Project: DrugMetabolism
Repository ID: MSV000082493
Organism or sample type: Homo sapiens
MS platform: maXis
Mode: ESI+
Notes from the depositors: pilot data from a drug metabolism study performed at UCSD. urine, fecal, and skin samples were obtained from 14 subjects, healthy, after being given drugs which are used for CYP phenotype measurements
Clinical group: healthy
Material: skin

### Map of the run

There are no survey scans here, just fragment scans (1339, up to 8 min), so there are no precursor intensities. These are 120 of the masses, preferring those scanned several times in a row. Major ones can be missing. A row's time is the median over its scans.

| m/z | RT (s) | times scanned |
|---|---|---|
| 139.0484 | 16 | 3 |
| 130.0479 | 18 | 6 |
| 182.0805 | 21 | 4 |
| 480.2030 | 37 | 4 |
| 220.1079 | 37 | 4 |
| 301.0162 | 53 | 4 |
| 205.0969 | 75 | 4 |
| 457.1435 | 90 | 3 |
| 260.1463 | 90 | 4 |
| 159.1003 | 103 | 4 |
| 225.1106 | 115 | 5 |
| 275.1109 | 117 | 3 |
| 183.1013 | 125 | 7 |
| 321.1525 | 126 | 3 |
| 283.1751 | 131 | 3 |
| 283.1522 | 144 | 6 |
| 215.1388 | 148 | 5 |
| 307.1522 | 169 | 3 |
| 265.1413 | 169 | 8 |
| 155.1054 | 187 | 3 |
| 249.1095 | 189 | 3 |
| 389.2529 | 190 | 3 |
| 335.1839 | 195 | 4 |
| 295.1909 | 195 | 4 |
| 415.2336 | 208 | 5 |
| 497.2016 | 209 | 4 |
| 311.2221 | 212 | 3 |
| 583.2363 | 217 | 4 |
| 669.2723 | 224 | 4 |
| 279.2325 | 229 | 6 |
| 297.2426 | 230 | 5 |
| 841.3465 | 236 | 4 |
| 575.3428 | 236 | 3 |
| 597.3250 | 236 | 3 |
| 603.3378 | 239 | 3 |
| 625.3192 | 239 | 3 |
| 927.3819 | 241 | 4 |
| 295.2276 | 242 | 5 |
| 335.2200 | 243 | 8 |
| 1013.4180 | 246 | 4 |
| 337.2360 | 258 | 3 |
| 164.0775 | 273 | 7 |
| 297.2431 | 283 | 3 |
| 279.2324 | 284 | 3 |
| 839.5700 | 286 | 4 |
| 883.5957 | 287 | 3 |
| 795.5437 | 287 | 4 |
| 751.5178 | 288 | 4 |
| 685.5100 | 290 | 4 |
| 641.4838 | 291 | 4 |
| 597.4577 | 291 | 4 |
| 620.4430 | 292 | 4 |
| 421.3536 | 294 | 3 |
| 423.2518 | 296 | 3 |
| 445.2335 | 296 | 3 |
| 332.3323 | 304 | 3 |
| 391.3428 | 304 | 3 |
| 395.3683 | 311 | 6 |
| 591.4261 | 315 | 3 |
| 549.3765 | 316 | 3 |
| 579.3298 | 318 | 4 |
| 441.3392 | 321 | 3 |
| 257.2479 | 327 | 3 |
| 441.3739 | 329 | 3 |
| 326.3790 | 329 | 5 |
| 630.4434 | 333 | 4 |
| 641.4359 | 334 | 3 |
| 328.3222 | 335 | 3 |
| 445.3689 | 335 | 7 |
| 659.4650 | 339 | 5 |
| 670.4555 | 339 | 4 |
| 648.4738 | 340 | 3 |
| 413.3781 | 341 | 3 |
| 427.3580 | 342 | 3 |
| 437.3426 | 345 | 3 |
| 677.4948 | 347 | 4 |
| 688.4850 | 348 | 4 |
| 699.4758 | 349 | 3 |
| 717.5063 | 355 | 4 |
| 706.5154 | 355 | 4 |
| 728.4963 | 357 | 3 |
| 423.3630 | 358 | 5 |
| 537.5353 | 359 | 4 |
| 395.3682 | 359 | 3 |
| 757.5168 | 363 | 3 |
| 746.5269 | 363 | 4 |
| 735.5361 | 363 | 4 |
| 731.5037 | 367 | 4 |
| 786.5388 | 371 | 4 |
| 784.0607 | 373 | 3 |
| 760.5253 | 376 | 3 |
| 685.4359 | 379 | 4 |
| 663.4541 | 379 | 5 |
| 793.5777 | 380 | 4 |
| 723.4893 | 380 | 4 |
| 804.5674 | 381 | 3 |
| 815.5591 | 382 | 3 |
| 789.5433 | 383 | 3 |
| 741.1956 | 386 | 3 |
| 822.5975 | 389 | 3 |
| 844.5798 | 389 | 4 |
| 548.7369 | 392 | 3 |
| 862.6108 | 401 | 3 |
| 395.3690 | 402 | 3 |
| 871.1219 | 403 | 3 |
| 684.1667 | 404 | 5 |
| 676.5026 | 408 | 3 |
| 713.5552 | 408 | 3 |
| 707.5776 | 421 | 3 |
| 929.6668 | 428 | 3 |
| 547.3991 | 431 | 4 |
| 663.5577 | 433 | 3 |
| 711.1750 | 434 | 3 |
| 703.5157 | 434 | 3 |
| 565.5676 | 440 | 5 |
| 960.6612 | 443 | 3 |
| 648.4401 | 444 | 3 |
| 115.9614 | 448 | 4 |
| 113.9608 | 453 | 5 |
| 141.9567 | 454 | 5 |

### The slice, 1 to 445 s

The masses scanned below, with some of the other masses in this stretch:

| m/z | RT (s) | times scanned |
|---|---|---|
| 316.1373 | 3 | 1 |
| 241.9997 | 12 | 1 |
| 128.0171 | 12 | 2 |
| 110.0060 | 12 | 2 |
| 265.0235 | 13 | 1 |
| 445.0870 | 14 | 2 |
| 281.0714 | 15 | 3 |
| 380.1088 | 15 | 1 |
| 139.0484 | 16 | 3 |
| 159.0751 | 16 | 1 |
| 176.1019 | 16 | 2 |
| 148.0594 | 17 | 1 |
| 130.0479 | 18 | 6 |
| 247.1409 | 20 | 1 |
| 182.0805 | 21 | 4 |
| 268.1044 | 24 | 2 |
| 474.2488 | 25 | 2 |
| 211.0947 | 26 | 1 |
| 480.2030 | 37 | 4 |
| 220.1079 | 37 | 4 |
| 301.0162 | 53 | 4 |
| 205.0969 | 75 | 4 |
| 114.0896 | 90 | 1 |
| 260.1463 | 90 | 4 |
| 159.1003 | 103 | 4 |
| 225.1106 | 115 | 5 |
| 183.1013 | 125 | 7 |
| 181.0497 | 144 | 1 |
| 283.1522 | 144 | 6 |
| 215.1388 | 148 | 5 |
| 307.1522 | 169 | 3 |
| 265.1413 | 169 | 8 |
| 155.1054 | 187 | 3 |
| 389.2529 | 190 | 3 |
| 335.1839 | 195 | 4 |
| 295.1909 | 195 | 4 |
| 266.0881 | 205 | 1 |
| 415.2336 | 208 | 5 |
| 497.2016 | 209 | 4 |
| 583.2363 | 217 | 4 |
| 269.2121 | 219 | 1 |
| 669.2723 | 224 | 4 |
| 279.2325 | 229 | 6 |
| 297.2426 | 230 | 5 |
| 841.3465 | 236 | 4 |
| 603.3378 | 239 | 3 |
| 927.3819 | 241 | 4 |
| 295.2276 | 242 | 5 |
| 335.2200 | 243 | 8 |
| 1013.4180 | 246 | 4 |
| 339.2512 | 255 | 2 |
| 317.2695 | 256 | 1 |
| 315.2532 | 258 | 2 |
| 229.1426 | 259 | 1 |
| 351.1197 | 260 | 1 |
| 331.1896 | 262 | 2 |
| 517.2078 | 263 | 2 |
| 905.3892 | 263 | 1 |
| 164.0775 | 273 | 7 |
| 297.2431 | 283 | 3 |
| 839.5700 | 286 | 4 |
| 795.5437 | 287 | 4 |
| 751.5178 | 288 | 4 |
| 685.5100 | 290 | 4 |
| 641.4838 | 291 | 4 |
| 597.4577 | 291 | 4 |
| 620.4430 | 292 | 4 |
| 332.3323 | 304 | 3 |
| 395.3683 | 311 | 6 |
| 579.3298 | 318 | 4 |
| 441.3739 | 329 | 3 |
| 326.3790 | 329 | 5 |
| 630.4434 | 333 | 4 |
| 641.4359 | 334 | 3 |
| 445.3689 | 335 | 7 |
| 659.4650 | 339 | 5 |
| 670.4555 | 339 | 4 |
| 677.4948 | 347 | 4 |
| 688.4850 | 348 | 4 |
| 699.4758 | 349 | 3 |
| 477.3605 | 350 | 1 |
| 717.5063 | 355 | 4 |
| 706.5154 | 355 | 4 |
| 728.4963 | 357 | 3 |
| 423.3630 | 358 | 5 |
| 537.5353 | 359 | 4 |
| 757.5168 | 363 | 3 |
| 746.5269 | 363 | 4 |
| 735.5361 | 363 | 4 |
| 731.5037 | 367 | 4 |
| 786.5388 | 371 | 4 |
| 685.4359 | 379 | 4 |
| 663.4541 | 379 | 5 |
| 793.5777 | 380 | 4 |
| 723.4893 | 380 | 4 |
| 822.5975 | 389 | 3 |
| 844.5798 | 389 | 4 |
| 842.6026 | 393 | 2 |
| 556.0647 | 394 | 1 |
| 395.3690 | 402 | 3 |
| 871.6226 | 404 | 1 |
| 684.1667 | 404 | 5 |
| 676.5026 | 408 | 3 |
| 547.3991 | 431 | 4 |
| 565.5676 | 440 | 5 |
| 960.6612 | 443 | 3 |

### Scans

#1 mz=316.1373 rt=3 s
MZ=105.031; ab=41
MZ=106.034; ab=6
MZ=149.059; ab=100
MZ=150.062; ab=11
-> Ion formula probably C12H23NNaO7+. This spectrum alone may not be enough to confirm it. Confidence 0.55.
Peaks:
105.031 C5H6NaO+
149.059 C9H9O2+

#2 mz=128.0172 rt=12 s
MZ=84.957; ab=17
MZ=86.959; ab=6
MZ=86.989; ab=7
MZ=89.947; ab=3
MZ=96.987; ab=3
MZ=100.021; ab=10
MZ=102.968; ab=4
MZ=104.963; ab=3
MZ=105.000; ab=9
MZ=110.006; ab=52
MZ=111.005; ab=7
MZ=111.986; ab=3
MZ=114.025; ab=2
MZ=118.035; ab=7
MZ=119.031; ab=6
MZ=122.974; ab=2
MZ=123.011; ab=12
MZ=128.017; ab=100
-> Tentatively Pyrithione, On1ccccc1=S (C5H5NOS, [M+H]+). Confidence 0.64. Class: Pyridines and derivatives.
Peaks:
86.989 C3H3OS+
100.021 C4H6NS+
110.006 C5H4NS+
111.986 C4H2NOS+
128.017 C5H6NOS+ precursor
Candidates for C5H5NOS [M+H]+, with the chance of each:
Pyrithione, On1ccccc1=S, p=0.64
other, p=0.36

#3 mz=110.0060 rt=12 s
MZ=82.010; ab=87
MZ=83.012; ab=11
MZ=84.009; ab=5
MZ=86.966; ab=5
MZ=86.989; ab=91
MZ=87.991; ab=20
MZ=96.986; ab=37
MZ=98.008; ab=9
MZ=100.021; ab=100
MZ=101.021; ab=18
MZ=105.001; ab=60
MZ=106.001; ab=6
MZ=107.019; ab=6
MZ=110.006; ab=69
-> Appears at about the same time as scan 2, and the two masses fit one molecule, C5H5NOS, as [M+H]+ there and [M+H-H2O]+ here. That would make the ion C5H4NS+.

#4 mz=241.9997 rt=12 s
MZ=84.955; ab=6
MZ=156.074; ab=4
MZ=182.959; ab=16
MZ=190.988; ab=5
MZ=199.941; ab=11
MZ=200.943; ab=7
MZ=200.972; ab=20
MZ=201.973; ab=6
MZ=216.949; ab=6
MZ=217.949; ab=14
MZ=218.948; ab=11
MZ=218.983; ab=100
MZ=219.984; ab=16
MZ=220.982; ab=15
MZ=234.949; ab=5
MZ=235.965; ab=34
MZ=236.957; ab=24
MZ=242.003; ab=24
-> Likely inorganic or metal-containing ion. Confidence 0.80.

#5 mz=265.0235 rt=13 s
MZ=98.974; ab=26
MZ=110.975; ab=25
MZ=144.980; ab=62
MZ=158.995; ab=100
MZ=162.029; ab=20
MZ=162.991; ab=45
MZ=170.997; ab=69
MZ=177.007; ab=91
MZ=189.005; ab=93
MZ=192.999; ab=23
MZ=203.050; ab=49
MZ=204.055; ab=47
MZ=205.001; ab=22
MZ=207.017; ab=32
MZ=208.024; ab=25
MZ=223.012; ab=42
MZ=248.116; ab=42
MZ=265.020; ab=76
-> Neutral losses: C2H2O to 223.012, C2H4O2 to 205.001. Tentative formulas, best first: C8H10ClN2O6+ 0.09. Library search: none.

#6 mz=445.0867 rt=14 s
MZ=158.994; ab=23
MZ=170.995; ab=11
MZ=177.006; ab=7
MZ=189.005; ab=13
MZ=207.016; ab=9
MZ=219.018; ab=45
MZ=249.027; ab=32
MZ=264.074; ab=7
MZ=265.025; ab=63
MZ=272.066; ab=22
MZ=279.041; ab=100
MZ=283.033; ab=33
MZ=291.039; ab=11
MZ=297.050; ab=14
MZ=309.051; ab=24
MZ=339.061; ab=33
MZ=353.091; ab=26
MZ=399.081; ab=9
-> Likely metal adduct ion. This scan alone may not settle the call. Confidence 0.83.

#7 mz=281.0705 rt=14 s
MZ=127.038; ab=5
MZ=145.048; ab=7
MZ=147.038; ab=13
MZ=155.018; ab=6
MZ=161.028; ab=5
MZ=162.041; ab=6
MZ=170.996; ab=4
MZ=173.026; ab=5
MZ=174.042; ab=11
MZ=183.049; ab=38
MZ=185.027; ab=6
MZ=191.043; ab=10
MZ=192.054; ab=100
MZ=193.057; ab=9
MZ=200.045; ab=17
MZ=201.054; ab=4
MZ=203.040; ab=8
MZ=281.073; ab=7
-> Probably not a sample metabolite as such: calcium adduct ion, CaC12H17O5+. Confidence 0.55.

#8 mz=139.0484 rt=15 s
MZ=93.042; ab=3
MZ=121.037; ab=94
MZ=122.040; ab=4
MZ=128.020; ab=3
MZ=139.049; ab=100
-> Ion formula probably C4H8N2NaO2+. Confidence 0.60.
Peaks:
121.037 C4H6N2NaO+
139.049 C4H8N2NaO2+ precursor

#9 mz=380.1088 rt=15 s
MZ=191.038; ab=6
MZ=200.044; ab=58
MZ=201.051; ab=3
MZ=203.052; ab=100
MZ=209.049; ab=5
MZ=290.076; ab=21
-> Neutral losses: C6H12O6 to 200.044. Tentative formulas, best first: C17H22N3O3S2+ 0.41; C12H24NNaO9P+ 0.09. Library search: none.

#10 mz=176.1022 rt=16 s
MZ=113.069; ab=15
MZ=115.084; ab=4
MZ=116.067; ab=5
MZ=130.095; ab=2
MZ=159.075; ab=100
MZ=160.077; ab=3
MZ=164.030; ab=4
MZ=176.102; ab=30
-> C6H13N3O3, seen as [M+H]+. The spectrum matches Citrulline, NC(=O)NCCCC(N)C(=O)O (MSI level 2). Class: Carboxylic acids and derivatives.
Peaks:
159.075 C6H11N2O3+
176.102 C6H14N3O3+ precursor

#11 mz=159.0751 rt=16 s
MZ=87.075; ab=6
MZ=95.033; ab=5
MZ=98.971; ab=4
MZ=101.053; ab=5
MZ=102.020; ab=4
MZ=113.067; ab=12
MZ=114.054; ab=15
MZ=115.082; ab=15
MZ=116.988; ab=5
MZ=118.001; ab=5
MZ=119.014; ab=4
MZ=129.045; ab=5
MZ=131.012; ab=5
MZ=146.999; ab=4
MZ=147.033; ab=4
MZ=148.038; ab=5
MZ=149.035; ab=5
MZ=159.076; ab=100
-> Comes out with scan 10, and the two masses fit one molecule, C6H13N3O3, as [M+H]+ there and [M+H-NH3]+ here. From this scan alone: Neutral losses: CH3NO to 114.054. No confident formula. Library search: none.

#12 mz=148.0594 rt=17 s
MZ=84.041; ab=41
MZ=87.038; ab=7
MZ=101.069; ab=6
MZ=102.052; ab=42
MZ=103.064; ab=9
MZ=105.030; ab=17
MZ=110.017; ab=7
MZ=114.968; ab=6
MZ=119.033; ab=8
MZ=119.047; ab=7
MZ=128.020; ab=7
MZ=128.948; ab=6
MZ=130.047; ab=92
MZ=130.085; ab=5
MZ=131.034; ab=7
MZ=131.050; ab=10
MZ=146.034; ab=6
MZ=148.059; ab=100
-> The ion is C5H10NO4+.

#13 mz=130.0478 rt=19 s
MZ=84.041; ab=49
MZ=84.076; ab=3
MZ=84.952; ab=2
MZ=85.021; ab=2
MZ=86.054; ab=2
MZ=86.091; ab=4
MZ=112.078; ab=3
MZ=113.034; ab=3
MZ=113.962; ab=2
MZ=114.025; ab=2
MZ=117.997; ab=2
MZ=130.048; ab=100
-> The ion is C3H9NNaO3+. This scan alone may not settle the call. Confidence 0.94.
Peaks:
84.041 C2H7NNaO+
130.048 C3H9NNaO3+ precursor

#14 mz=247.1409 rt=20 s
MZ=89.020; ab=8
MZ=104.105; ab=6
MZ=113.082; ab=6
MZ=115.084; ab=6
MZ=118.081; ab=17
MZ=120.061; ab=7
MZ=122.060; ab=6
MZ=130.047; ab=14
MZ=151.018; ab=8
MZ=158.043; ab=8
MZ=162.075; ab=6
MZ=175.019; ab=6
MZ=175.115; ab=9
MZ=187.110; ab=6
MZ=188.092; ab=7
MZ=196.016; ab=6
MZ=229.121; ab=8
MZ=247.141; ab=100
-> The ion is C9H19N4O4+. This scan alone may not settle the call.

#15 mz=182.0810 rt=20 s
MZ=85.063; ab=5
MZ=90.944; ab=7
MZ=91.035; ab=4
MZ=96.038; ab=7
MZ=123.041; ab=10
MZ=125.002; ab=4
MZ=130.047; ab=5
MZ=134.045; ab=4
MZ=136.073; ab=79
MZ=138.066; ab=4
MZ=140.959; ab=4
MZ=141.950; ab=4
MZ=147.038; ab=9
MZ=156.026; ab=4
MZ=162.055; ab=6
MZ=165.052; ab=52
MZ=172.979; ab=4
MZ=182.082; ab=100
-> Likely formula C9H11NO3 ([M+H]+, ion C9H12NO3+). This scan alone may not settle the call. Confidence 0.92.
Peaks:
85.063 C5H9O+
136.073 C8H10NO+
165.052 C9H9O3+
182.082 C9H12NO3+ precursor
Candidates for C9H11NO3 [M+H]+, with the chance of each:
Tyrosine, NC(Cc1ccc(O)cc1)C(=O)O, p=0.23
2-[(2-hydroxyphenyl)methylamino]acetic acid, O=C(O)CNCc1ccccc1O, p=0.05
other, p=0.72

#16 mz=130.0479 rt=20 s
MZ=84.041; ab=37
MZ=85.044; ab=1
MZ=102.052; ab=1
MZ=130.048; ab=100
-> The ion is C3H9NNaO3+. This scan alone may not settle the call. Confidence 0.91.
Peaks:
84.041 C2H7NNaO+
130.048 C3H9NNaO3+ precursor

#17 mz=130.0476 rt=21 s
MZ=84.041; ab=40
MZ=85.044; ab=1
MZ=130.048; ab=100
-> The ion is C3H9NNaO3+. This scan alone may not settle the call. Confidence 0.93.
Peaks:
84.041 C2H7NNaO+
130.048 C3H9NNaO3+ precursor

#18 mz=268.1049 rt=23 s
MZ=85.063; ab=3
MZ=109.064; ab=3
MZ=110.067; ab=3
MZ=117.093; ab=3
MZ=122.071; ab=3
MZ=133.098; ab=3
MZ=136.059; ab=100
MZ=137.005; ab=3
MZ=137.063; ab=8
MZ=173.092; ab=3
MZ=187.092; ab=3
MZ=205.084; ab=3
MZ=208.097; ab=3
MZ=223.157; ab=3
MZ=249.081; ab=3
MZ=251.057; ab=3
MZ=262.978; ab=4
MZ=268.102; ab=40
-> Tentatively Adenosine, Nc1ncnc2c1ncn2C1OC(CO)C(O)C1O or a related isomer (C10H13N5O4, [M+H]+). This scan alone may not settle the call. Confidence 0.61.
Candidates for C10H13N5O4 [M+H]+, with the chance of each:
Adenosine, Nc1ncnc2c1ncn2C1OC(CO)C(O)C1O, p=0.30
other, p=0.70

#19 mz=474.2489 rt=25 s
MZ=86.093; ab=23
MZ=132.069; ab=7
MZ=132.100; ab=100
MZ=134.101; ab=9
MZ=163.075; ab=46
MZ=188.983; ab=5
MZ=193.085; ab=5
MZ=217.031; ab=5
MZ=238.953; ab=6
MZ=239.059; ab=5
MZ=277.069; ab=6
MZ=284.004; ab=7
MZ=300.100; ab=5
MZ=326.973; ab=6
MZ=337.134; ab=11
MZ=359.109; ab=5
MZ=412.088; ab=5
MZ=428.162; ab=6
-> Ion formula probably C26H36NO7+. Confidence 0.52.
Peaks:
132.100 C6H14NO2+
163.075 C10H11O2+
193.085 C11H13O3+
217.031 C8H9O7+
277.069 C14H13O6+
359.109 C19H19O7+

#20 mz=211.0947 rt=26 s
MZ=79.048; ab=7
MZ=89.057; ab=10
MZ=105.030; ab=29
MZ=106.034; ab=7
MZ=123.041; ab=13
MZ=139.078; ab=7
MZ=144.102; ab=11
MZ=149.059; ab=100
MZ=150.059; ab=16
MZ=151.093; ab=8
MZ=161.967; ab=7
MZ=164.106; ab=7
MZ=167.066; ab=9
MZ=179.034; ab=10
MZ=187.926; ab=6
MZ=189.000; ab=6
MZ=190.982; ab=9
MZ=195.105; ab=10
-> Tentatively 2-(2-Hydroxyethoxy)ethyl benzoate, O=C(OCCOCCO)c1ccccc1 (C11H14O4, [M+H]+). Confidence 0.69. Class: Benzene and substituted derivatives. This scan alone may not settle the call.
Peaks:
149.059 C9H9O2+
Candidates for C11H14O4 [M+H]+, with the chance of each:
2-(2-Hydroxyethoxy)ethyl benzoate, O=C(OCCOCCO)c1ccccc1, p=0.69
other, p=0.31

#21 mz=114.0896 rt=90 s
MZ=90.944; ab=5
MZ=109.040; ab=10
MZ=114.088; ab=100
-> Likely inorganic or metal-containing ion. This scan alone may not settle the call. Confidence 0.74.

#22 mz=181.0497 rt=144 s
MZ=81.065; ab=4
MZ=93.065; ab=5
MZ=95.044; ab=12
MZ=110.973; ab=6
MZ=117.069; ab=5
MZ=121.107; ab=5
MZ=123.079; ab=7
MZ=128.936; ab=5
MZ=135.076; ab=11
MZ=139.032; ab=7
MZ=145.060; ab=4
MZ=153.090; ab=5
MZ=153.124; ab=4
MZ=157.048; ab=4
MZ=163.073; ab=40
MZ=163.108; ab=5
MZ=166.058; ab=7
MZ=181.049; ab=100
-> Ion formula probably C9H9O4+. Another ion of the same compound would help confirm this.

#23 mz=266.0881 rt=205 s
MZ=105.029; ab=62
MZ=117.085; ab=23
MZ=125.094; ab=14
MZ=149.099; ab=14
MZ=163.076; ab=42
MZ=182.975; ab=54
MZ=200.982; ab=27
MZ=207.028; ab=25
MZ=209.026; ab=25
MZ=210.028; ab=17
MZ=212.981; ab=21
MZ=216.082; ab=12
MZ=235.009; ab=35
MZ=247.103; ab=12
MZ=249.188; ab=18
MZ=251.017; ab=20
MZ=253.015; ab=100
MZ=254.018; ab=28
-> No confident formula. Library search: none.

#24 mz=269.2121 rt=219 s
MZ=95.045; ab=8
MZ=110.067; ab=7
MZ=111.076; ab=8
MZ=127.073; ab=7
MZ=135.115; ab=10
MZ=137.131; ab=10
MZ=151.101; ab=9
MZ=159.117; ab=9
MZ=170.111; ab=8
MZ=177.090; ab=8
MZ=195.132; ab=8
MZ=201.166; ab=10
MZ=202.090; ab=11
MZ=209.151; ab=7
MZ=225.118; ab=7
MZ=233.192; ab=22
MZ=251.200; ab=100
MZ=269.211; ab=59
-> Ion formula probably C16H29O3+. Confidence 0.57.
Peaks:
135.115 C10H15+
137.131 C10H17+
209.151 C13H21O2+
251.200 C16H27O2+
269.211 C16H29O3+ precursor

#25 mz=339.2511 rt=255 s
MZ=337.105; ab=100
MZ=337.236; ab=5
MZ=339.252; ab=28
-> Ion formula probably C18H36NaO4+. Some main peaks are unassigned, so the spectrum may be mixed.

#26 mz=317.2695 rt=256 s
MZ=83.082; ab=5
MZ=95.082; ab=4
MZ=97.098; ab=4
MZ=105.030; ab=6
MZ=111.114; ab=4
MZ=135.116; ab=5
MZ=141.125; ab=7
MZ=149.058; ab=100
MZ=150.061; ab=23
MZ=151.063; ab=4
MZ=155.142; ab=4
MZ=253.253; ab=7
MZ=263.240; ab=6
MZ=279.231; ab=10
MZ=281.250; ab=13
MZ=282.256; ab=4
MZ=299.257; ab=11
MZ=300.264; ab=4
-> Likely formula C18H36O4 ([M+H]+, ion C18H37O4+). Some main peaks are unassigned, so the spectrum may be mixed.

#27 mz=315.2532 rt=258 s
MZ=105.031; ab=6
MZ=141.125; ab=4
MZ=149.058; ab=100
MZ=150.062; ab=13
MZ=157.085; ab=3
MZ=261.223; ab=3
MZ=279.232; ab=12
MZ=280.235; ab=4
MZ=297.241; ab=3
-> The ion is C18H35O4+. This scan alone may not settle the call.

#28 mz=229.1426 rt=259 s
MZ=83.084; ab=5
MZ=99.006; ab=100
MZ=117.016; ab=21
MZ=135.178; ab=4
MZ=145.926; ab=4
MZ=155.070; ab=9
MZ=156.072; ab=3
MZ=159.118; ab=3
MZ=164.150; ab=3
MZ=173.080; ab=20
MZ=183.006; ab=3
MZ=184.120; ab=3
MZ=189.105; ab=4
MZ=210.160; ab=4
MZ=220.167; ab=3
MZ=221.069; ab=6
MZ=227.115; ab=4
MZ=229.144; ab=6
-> Tentatively Dibutyl maleate, CCCCOC(=O)C=CC(=O)OCCCC (C12H20O4, [M+H]+). This scan alone may not settle the call. Confidence 0.68.
Peaks:
83.084 C6H11+
99.006 C4H3O3+
155.070 C8H11O3+
173.080 C8H13O4+
229.144 C12H21O4+ precursor
Candidates for C12H20O4 [M+H]+, with the chance of each:
Dibutyl maleate, CCCCOC(=O)C=CC(=O)OCCCC, p=0.68
bis(2-methylpropyl) (E)-but-2-enedioate, CC(C)COC(=O)C=CC(=O)OCC(C)C, p=0.03
other, p=0.29

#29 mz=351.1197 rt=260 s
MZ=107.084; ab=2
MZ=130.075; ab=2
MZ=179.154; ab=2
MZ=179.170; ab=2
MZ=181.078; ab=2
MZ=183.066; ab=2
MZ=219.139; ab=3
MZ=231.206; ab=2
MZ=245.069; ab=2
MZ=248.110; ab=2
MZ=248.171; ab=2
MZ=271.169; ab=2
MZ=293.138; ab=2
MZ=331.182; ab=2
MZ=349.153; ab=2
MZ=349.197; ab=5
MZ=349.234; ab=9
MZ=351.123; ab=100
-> The ion is C19H20NaO5+. Another ion of the same compound would help confirm this.

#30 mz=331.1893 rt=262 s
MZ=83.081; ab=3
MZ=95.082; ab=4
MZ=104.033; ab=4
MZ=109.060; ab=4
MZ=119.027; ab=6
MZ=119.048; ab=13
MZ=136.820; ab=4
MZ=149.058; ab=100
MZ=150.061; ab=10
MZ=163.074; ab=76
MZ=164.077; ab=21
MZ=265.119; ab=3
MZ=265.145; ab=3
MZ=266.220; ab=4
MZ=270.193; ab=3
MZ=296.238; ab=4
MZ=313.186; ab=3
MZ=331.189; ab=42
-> Ion formula probably C18H28NaO4+. Another ion of the same compound would help confirm this. Confidence 0.78.

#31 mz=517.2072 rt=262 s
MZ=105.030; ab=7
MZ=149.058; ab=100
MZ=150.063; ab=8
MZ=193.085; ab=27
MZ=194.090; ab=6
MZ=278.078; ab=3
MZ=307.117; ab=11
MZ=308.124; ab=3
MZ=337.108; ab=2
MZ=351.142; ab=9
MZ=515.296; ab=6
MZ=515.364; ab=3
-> Ion formula probably C27H33O10+. Confidence 0.90. Class: Benzene and substituted derivatives.
Peaks:
149.058 C9H9O2+
193.085 C11H13O3+
307.117 C16H19O6+
351.142 C18H23O7+
Candidates for C27H32O10 [M+H]+, with the chance of each:
O=C(CCCC(=O)OCCOCCOC(=O)c1ccccc1)OCCOCCOC(=O)c1ccccc1 (in silico), p=0.15
CC(C)(C(=O)OCCOCCOC(=O)c1ccccc1)C(=O)OCCOCCOC(=O)c1ccccc1 (in silico), p=0.03
other, p=0.82

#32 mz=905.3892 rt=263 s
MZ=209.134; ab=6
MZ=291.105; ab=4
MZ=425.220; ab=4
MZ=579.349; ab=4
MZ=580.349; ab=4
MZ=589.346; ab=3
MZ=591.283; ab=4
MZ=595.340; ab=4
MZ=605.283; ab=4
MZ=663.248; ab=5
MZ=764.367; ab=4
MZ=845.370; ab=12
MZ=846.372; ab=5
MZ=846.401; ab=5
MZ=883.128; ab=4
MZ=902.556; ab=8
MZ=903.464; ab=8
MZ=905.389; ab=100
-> Neutral losses: C2H4O2 to 845.370, C2H8NO4P to 764.367. No confident formula. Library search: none.

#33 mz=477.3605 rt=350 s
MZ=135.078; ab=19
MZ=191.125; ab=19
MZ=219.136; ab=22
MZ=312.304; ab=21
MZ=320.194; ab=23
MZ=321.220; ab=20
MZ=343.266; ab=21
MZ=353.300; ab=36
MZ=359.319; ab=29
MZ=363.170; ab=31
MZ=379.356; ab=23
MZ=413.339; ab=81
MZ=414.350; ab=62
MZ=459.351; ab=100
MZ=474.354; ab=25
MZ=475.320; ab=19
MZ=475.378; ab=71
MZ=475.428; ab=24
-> Ion formula probably C29H49O5+. This scan alone may not settle the call.

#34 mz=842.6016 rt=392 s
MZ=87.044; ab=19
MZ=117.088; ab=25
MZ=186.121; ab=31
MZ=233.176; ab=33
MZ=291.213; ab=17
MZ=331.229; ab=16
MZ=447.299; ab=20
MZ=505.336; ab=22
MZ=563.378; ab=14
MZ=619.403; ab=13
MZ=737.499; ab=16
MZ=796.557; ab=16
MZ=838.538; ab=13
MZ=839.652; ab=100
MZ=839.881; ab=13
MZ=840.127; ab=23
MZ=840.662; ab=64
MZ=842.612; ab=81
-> Neutral losses: C2H6O to 796.557. Fragments with one fitting formula: 87.044 C4H7O2+. No confident formula. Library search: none.

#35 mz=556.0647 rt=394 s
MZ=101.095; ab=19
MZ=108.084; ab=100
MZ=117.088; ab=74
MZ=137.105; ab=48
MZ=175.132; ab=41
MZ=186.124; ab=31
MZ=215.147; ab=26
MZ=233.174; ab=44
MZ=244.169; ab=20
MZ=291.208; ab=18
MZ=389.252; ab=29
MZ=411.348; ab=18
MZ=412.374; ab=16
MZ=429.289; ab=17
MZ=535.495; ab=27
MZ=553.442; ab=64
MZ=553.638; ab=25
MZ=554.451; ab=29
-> No confident formula. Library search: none.

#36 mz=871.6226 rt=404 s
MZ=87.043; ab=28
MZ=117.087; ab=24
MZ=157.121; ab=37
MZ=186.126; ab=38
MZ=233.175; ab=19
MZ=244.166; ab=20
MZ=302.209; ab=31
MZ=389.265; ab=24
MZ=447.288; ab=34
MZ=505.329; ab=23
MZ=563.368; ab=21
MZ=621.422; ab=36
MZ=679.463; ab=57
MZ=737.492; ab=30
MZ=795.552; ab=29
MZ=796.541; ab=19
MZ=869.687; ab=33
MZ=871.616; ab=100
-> Fragments with one fitting formula: 87.043 C4H7O2+. No confident formula. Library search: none.

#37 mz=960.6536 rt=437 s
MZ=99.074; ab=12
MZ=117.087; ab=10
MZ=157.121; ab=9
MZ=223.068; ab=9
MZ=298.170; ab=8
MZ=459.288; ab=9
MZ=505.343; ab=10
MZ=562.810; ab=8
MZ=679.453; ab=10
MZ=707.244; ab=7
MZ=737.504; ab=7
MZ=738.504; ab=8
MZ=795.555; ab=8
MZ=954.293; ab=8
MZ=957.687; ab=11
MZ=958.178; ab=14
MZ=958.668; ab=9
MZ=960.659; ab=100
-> Ion formula probably C51H95NO13P+.

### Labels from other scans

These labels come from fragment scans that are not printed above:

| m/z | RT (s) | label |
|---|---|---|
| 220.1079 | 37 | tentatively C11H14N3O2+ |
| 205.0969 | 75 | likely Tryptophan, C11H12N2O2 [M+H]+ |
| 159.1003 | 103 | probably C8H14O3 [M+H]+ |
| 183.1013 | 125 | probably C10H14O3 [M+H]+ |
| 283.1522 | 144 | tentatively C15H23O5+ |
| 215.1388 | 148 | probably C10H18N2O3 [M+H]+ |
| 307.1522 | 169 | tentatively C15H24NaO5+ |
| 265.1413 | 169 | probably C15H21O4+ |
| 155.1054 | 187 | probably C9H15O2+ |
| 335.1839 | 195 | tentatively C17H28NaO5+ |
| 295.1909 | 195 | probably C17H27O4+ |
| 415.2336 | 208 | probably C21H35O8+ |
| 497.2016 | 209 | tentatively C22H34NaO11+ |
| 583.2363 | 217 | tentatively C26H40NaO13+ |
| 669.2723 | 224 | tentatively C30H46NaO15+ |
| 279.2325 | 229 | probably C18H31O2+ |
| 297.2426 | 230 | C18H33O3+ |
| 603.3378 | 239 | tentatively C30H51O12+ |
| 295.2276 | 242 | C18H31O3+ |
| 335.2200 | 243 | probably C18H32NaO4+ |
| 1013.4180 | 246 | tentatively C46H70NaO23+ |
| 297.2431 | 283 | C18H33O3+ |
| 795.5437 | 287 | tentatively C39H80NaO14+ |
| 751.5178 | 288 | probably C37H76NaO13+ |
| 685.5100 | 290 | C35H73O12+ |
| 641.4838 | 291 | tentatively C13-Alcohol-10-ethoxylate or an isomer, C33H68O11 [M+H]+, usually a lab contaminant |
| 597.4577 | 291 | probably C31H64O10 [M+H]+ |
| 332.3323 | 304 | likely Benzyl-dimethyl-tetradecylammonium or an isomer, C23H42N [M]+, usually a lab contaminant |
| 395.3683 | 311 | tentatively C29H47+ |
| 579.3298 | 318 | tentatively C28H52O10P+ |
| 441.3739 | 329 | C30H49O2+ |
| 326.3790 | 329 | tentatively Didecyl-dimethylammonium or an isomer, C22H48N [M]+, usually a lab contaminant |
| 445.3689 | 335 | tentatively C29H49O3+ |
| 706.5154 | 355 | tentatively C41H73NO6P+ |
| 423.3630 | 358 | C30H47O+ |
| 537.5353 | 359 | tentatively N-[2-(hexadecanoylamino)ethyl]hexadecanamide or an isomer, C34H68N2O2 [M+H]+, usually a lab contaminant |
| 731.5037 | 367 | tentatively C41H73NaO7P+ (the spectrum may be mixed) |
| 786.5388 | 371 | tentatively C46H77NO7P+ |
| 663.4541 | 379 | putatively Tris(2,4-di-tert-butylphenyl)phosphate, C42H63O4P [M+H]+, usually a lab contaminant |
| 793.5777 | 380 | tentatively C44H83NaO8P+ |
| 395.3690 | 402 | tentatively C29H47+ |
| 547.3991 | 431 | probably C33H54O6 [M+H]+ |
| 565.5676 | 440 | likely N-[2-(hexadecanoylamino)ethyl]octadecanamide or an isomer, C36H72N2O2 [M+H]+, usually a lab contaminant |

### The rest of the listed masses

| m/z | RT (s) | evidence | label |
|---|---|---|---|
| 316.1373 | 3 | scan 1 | tentatively C12H23NNaO7+ |
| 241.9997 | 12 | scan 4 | probably an inorganic or metal-containing ion |
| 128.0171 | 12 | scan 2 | tentatively Pyrithione, C5H5NOS [M+H]+ |
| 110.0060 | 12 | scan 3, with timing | probably [M+H-H2O]+ of the molecule that gives 128.0171 (tentatively Pyrithione) |
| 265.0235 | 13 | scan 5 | unknown |
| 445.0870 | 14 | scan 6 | probably a metal adduct ion |
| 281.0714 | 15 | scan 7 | probably a calcium adduct ion |
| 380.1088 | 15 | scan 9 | unknown |
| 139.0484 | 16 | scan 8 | tentatively C4H8N2NaO2+ |
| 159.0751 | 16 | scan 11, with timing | probably [M+H-NH3]+ of the molecule that gives 176.1019 (putatively Citrulline) |
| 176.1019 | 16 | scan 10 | putatively Citrulline, C6H13N3O3 [M+H]+ |
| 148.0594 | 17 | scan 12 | probably C5H10NO4+ |
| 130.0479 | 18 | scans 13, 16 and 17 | probably C3H9NNaO3+ |
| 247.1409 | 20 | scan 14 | probably C9H19N4O4+ |
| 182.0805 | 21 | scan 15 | probably C9H11NO3 [M+H]+ |
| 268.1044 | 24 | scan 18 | tentatively Adenosine or an isomer, C10H13N5O4 [M+H]+ |
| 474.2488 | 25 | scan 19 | tentatively C26H36NO7+ |
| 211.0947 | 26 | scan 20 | tentatively 2-(2-Hydroxyethoxy)ethyl benzoate, C11H14O4 [M+H]+, usually a lab contaminant |
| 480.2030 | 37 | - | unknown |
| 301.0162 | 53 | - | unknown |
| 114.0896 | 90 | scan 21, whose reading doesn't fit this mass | unknown |
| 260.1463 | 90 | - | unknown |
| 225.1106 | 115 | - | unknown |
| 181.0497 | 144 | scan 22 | tentatively C9H9O4+ |
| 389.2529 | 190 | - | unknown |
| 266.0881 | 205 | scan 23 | unknown |
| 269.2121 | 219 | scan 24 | tentatively C16H29O3+ |
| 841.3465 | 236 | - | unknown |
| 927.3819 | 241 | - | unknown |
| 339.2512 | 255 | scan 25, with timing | probably [M+Na]+ of the molecule that gives 317.2695 (C18H36O4) |
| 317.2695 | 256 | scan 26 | probably C18H36O4 [M+H]+ (the spectrum may be mixed) |
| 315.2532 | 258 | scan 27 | probably C18H35O4+ |
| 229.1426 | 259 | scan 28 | tentatively Dibutyl maleate, C12H20O4 [M+H]+, usually a lab contaminant |
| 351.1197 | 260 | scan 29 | probably C19H20NaO5+ |
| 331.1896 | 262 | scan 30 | tentatively C18H28NaO4+ |
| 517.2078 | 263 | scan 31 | tentatively C27H33O10+ |
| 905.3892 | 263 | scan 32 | unknown |
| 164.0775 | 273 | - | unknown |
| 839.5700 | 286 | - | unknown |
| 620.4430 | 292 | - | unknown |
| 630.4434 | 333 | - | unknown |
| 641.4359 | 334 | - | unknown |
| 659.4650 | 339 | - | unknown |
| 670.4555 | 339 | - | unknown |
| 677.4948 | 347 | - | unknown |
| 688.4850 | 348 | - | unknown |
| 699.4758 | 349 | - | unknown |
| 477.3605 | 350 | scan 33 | tentatively C29H49O5+ |
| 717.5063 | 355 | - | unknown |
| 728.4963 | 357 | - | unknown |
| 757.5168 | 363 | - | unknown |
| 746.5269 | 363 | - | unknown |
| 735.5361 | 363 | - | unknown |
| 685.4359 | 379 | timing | probably [M+Na]+ of the molecule that gives 663.4541 (putatively Tris(2,4-di-tert-butylphenyl)phosphate), usually a lab contaminant |
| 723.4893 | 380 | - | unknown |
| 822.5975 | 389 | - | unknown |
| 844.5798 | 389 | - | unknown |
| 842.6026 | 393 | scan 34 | unknown |
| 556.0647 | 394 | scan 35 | unknown |
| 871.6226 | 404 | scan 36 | unknown |
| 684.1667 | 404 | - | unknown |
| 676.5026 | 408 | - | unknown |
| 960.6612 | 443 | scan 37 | tentatively C51H95NO13P+ |

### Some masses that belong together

- At 12 s, 2 masses probably come from one molecule, tentatively Pyrithione (C5H5NOS): 128.0171 [M+H]+ and 110.0060 [M+H-H2O]+.
- At 16 s, 2 masses probably come from one molecule, putatively Citrulline (C6H13N3O3): 176.1019 [M+H]+ and 159.0751 [M+H-NH3]+.
- At 256 s, 2 masses probably come from one molecule, C18H36O4: 317.2695 [M+H]+ and 339.2512 [M+Na]+.
- At 379 s, 2 masses probably come from one molecule, putatively Tris(2,4-di-tert-butylphenyl)phosphate (C42H63O4P), usually a lab contaminant: 663.4541 [M+H]+ and 685.4359 [M+Na]+.